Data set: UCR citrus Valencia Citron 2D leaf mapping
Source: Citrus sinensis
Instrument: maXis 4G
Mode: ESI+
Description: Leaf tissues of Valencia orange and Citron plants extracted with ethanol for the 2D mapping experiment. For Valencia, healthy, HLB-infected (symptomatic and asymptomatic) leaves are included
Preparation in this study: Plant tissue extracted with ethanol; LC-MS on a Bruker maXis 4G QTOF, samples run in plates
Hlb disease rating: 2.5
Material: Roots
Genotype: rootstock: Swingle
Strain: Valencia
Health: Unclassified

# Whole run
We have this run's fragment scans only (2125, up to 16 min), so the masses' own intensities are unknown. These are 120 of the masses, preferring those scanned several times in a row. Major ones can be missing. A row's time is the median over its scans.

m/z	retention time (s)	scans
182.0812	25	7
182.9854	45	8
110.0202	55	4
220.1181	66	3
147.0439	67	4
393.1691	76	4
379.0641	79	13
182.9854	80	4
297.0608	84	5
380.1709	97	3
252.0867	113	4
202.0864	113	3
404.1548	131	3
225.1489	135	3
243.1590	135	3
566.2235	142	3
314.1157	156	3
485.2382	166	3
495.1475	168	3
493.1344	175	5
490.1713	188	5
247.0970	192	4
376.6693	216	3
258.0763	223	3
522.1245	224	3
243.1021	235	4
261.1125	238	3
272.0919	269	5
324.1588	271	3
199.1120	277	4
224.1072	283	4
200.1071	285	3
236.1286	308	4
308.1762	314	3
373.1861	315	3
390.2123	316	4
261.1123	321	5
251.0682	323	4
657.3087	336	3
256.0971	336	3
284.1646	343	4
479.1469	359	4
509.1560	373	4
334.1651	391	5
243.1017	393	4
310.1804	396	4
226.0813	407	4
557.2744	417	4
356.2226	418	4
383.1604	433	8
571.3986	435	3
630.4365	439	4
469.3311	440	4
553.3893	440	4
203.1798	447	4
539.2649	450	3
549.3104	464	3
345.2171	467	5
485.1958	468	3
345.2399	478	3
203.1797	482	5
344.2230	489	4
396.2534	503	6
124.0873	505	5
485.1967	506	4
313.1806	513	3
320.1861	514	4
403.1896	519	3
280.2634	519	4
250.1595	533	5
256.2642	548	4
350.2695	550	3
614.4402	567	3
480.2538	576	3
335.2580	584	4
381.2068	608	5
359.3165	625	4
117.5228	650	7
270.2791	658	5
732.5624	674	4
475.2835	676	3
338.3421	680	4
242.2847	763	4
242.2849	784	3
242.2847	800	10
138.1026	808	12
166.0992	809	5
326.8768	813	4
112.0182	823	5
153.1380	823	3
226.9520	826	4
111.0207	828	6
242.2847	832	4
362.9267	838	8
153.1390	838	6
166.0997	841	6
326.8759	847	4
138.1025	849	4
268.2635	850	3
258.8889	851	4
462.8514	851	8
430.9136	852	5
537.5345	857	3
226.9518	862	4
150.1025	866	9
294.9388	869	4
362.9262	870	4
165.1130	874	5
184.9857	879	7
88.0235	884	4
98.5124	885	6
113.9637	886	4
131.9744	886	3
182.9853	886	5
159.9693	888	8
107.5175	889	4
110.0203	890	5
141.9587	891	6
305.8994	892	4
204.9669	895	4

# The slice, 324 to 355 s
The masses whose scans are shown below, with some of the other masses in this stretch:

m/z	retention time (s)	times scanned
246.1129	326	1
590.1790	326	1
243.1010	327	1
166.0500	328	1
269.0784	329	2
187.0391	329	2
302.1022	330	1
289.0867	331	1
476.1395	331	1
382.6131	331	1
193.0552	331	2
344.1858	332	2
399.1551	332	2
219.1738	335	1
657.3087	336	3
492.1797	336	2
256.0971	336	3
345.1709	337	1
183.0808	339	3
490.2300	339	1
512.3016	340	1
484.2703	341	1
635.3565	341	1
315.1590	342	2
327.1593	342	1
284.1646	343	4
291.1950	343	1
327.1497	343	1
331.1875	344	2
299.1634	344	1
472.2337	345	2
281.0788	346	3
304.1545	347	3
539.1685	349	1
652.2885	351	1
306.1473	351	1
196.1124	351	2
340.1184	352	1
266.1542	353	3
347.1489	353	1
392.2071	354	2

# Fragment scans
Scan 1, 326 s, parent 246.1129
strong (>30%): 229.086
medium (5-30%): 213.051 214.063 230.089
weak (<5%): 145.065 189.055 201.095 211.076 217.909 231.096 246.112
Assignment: Ion formula C14H16NO3+; adduct and structure open. Another ion of the same compound would help confirm this. (p = 0.95).
Annotated peaks: 246.112: precursor; 229.086: C14H13O3+ loss of NH3; 189.055: C11H9O3+ loss of C3H7N

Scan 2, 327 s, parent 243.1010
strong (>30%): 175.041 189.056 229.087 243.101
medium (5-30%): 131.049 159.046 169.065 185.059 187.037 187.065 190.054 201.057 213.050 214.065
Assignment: Ion formula C15H15O3+; adduct and structure open. (p = 0.99).
Annotated peaks: 243.101: precursor; 229.087: C14H13O3+ loss of CH2; 201.057: C12H9O3+ loss of C3H6; 189.056: C11H9O3+ loss of C4H6; 185.059: C12H9O2+ loss of C3H6O; 175.041: C10H7O3+ loss of C5H8; 169.065: C12H9O+ loss of C3H6O2; 131.049: C9H7O+

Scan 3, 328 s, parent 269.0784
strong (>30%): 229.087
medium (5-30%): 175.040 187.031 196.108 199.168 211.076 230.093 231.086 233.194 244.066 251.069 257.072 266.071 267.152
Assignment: C14H14NaO4+; most likely C14H14O4 as [M+Na]+. No structure assigned. (p = 0.90). Likely class: Coumarins and derivatives. A better scan would help confirm this.
Annotated peaks: 251.069: C14H12NaO3+ loss of H2O; 229.087: C14H13O3+ loss of HNaO; 211.076: C14H11O2+; 175.040: C10H7O3+ loss of C4H7NaO

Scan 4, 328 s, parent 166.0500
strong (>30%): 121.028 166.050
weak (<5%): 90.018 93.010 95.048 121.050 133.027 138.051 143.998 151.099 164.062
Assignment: Best ion formula, uncertain: C8H8NO3+. (p = 0.73).
Annotated peaks: 166.050: precursor; 121.028: C7H5O2+ loss of CH3NO; 95.048: C6H7O+ loss of C2HNO2; 90.018: C2H4NO3+ loss of C6H4

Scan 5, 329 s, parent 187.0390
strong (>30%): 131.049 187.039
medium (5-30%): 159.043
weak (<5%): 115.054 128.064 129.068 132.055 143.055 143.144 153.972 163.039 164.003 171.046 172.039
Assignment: C11H7O3+; most likely C11H6O3 as [M+H]+. No structure assigned. (p = 0.81). Likely class: Coumarins and derivatives. A better scan would help confirm this.
Annotated peaks: 187.039: precursor; 131.049: C9H7O+ loss of C2O2; 115.054: C9H7+ loss of C2O3
Chance of each structure for C11H6O3 [M+H]+: angelicin, O=c1ccc2ccc3occc3c2o1, p=0.18; Pseudoisopsoralen, O=c1ccc2ccc3ccoc3c2o1, p=0.09; Psoralen, O=c1ccc2cc3ccoc3cc2o1, p=0.07; pyrano[3,2-b][1]benzofuran-2-one, O=c1ccc2oc3ccccc3c2o1, p=0.07; furo[2,3-f]chromen-9-one, O=c1ccoc2ccc3ccoc3c12, p=0.06; other, p=0.53

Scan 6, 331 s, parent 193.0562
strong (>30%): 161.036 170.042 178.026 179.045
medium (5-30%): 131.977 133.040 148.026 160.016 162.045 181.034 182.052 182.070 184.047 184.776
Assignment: Likely iron adduct ion: FeC9H15N+. (p = 0.68)

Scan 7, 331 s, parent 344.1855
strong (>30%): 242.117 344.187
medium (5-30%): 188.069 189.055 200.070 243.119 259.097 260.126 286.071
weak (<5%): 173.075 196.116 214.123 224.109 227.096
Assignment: Ion formula C20H26NO4+; adduct and structure open. (p = 1.00). Likely class: Quinolines and derivatives.
Annotated peaks: 344.187: precursor; 260.126: C15H18NO3+ loss of C5H8O; 259.097: C15H15O4+ loss of C5H11N; 242.117: C15H16NO2+; 224.109: C15H14NO+; 200.070: C12H10NO2+; 189.055: C11H9O3+; 188.069: C11H10NO2+

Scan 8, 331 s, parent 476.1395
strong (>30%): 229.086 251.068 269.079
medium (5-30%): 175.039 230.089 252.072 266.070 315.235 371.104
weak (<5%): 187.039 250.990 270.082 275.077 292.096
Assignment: Tentative formulas, best first: C19H26NO13+, score 0.52; C23H26NO8S+, score 0.09. If C19H26NO13+: assigned ions: 269.079 C16H13O4+, 251.068 C16H11O3+, 229.086 C14H13O3+, 187.039 C11H7O3+, 175.039 C10H7O3+.

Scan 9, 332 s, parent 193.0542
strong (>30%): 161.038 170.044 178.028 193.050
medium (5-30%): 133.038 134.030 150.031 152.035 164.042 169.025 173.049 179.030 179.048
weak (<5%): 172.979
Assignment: Likely calcium adduct ion: CaC6H17O2S+. (p = 0.59)

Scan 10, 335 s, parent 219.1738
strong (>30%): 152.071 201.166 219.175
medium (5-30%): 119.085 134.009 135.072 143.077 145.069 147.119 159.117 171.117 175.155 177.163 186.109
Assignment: Best ion formula, uncertain: C15H23O+. Some main peaks are unassigned, so the spectrum may be mixed.

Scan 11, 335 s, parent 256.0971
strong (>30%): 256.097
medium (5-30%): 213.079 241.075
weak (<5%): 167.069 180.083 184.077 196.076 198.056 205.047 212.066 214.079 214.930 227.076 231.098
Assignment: C15H14NO3+; most likely C15H13NO3 as [M+H]+. No structure assigned. (p = 0.93).
Annotated peaks: 256.097: precursor; 198.056: C12H8NO2+ loss of C3H6O; 196.076: C13H10NO+ loss of C2H4O2; 184.077: C12H10NO+ loss of C3H4O2; 167.069: C9H11O3+ loss of C6H3N

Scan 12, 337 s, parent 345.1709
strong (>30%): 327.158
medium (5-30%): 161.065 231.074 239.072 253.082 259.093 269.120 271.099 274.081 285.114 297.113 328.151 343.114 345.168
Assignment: Best ion formula, uncertain: C20H25O5+. (p = 0.83).
Annotated peaks: 345.168: precursor; 327.158: C20H23O4+ loss of H2O; 297.113: C18H17O4+; 285.114: C17H17O4+ loss of C3H8O; 271.099: C16H15O4+ loss of C4H10O; 269.120: C17H17O3+ loss of C3H8O2

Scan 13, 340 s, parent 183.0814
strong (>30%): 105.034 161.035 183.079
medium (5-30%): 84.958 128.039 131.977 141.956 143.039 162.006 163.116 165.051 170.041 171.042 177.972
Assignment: Ion formula C13H11O+; adduct and structure open. A better scan would help confirm this.

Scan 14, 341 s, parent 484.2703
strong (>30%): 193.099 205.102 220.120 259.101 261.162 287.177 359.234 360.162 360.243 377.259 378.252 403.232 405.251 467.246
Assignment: Best ion formula, uncertain: C28H38NO6+. A better scan would help confirm this. (p = 0.81).
Annotated peaks: 467.246: C28H35O6+ loss of NH3; 261.162: C20H21+; 220.120: C9H18NO5+; 205.102: C16H13+

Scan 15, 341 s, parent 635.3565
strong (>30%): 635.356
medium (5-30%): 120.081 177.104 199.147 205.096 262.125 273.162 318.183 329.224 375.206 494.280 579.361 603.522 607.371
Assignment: Best ion formula, uncertain: C34H47N6O6+. A better scan would help confirm this. (p = 0.72).
Annotated peaks: 635.356: precursor; 579.361: C32H47N6O4+ loss of C2O2; 329.224: C20H29N2O2+; 262.125: C18H16NO+; 199.147: C15H19+; 177.104: C10H13N2O+; 120.081: C8H10N+
Chance of each structure for C34H46N6O6 [M+H]+: CC(C)CC1NC(=O)CNC(=O)C(CC(C)C)NC(=O)C(Cc2ccccc2)NC(=O)CNC(=O)C(Cc2ccccc2)NC1=O, p=0.24; CC(C)CC1NC(=O)CNC(=O)C(Cc2ccccc2)NC(=O)C(CC(C)C)NC(=O)CNC(=O)C(Cc2ccccc2)NC1=O, p=0.03; other, p=0.73

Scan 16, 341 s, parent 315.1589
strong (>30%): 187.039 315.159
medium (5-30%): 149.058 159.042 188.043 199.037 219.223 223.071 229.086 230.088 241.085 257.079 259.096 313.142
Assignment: [M+H]+ of C19H22O4; best candidate, uncertain: CC(C)=CCc1c2c(cc3ccc(=O)oc13)CC(C(C)(C)O)O2.

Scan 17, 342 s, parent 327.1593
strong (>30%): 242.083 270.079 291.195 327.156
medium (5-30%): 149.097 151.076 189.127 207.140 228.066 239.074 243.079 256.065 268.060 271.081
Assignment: Best ion formula, uncertain: C20H23O4+. Some main peaks are unassigned, so the spectrum may be mixed.

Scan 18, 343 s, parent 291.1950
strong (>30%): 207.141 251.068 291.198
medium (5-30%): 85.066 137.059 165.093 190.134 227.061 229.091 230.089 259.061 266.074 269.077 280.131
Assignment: Best ion formula, uncertain: C18H27O3+. A better scan would help confirm this. Some main peaks are unassigned, so the spectrum may be mixed.

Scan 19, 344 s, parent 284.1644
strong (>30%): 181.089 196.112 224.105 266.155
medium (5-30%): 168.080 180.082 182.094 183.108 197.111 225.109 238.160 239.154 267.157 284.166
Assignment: C18H22NO2+; most likely C18H21NO2 as [M+H]+. No structure assigned. (p = 0.89).
Annotated peaks: 284.166: precursor; 266.155: C18H20NO+ loss of H2O; 238.160: C17H20N+ loss of CH2O2; 196.112: C14H14N+ loss of C4H8O2; 180.082: C13H10N+; 168.080: C12H10N+

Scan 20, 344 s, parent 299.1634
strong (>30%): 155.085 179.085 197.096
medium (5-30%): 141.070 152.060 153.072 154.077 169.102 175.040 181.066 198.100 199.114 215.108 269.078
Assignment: Ion formula C19H23O3+; adduct and structure open. (p = 0.93).
Annotated peaks: 215.108: C14H15O2+ loss of C5H8O; 199.114: C14H15O+; 197.096: C14H13O+; 181.066: C13H9O+; 179.085: C14H11+; 175.040: C10H7O3+; 169.102: C13H13+; 155.085: C12H11+; 153.072: C12H9+; 141.070: C11H9+

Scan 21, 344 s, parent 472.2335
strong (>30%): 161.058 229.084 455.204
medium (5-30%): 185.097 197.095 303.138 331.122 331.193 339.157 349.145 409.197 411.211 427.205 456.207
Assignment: [M+H]+ of C27H29N5O3; best candidate, uncertain: Zanubrutinib, C=CC(=O)N1CCC(C2CCNc3c(C(N)=O)c(-c4ccc(Oc5ccccc5)cc4)nn32)CC1. (p = 0.61). Likely class: Benzene and substituted derivatives.
Annotated peaks: 455.204: C27H27N4O3+ loss of NH3; 331.193: C21H23N4+; 303.138: C21H19O2+; 197.095: C14H13O+; 185.097: C13H13O+
Chance of each structure for C27H29N5O3 [M+H]+: Zanubrutinib, C=CC(=O)N1CCC(C2CCNc3c(C(N)=O)c(-c4ccc(Oc5ccccc5)cc4)nn32)CC1, p=0.61; other, p=0.39

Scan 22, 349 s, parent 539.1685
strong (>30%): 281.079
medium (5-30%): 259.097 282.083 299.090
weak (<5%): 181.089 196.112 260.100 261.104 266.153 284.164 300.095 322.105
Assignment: Ion formula C30H28NaO8+; adduct and structure open. (p = 0.99).
Annotated peaks: 259.097: C15H15O4+

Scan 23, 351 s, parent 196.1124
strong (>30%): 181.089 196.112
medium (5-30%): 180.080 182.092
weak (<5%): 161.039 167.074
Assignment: Ion formula C14H14N+; adduct and structure open. (p = 1.00).
Annotated peaks: 196.112: precursor; 180.080: C13H10N+ loss of CH4

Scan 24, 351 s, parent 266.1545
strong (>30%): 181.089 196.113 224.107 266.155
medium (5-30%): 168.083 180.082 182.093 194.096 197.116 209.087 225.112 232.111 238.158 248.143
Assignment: Ion formula C18H20NO+; adduct and structure open. (p = 1.00).
Annotated peaks: 266.155: precursor; 248.143: C18H18N+ loss of H2O; 238.158: C17H20N+ loss of CO; 232.111: C17H14N+; 224.107: C15H14NO+ loss of C3H6; 196.113: C14H14N+ loss of C4H6O; 194.096: C14H12N+ loss of C4H8O; 180.082: C13H10N+ loss of C5H10O

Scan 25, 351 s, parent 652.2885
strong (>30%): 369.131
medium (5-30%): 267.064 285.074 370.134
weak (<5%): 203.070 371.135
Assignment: Tentative formulas, best first: C39H42NO8+, score 0.09.

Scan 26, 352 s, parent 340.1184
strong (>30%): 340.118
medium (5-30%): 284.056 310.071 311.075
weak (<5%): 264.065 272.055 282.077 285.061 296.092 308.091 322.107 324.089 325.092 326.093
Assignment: C19H18NO5+; most likely C19H17NO5 as [M+H]+. No structure assigned. (p = 1.00). Likely class: Quinolines and derivatives.
Annotated peaks: 340.118: precursor; 324.089: C18H14NO5+ loss of CH4; 322.107: C19H16NO4+ loss of H2O; 310.071: C17H12NO5+ loss of C2H6; 308.091: C18H14NO4+ loss of CH4O; 284.056: C15H10NO5+ loss of C4H8; 282.077: C16H12NO4+ loss of C3H6O; 264.065: C16H10NO3+ loss of C3H8O2
Chance of each structure for C19H17NO5 [M+H]+: COc1c(O)ccc2c(=O)c3c(O)cc4c(c3[nH]c12)C=CC(C)(C)O4, p=0.20; Citracridone III, Cn1c2c(O)c(O)ccc2c(=O)c2c(O)cc3c(c21)C=CC(C)(C)O3, p=0.05; other, p=0.75

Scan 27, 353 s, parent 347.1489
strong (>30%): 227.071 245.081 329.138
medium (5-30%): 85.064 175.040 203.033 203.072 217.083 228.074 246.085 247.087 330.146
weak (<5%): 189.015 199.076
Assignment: C19H23O6+; most likely C19H22O6 as [M+H]+. No structure assigned. (p = 0.99). Likely class: Coumarins and derivatives.
Annotated peaks: 329.138: C19H21O5+ loss of H2O; 245.081: C14H13O4+; 227.071: C14H11O3+; 203.072: C12H11O3+; 203.033: C11H7O4+; 199.076: C13H11O2+; 175.040: C10H7O3+; 85.064: C5H9O+
Chance of each structure for C19H22O6 [M+H]+: CC(C)CC(=O)OC1C(O)c2c(ccc3ccc(=O)oc23)OC1(C)C, p=0.47; CCC(C)C(=O)OC1C(O)c2c(ccc3ccc(=O)oc23)OC1(C)C, p=0.08; CC(C)CC(=O)OC1c2c(ccc3ccc(=O)oc23)OC(C)(C)C1O, p=0.03; other, p=0.42

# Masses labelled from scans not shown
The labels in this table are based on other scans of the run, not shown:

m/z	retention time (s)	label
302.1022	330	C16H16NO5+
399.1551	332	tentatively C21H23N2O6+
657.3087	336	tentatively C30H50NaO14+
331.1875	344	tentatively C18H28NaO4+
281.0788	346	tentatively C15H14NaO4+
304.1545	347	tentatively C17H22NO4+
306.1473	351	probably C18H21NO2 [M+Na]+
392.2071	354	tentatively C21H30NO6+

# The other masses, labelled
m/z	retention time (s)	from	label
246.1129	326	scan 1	probably C14H16NO3+
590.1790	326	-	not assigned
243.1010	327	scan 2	C15H15O3+
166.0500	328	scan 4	tentatively C8H8NO3+
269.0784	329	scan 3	probably C14H14O4 [M+Na]+
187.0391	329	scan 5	probably C11H6O3 [M+H]+
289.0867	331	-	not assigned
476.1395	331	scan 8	not assigned
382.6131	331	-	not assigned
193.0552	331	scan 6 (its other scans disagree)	probably an iron adduct ion
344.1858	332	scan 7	C20H26NO4+
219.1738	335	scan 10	tentatively C15H23O+ (the spectrum may be mixed)
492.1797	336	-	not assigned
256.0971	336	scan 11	probably C15H13NO3 [M+H]+
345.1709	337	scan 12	tentatively C20H25O5+
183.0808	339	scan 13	probably C13H11O+
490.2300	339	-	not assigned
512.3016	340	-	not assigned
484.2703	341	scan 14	tentatively C28H38NO6+
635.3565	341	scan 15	tentatively C34H47N6O6+
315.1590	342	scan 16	tentatively CC(C)=CCc1c2c(cc3ccc(=O)oc13)CC(C(C)(C)O)O2, C19H22O4 [M+H]+
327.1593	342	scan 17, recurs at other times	tentatively C20H23O4+ (the spectrum may be mixed) (perhaps background, or a peak's tail)
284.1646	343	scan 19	probably C18H21NO2 [M+H]+
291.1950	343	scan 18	tentatively C18H27O3+ (the spectrum may be mixed)
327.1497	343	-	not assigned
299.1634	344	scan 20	C19H23O3+
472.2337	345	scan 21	tentatively Zanubrutinib, C27H29N5O3 [M+H]+
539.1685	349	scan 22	C30H28NaO8+
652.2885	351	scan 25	not assigned
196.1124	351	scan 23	C14H14N+
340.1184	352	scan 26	probably C19H17NO5 [M+H]+
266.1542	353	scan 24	C18H20NO+
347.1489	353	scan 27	probably C19H22O6 [M+H]+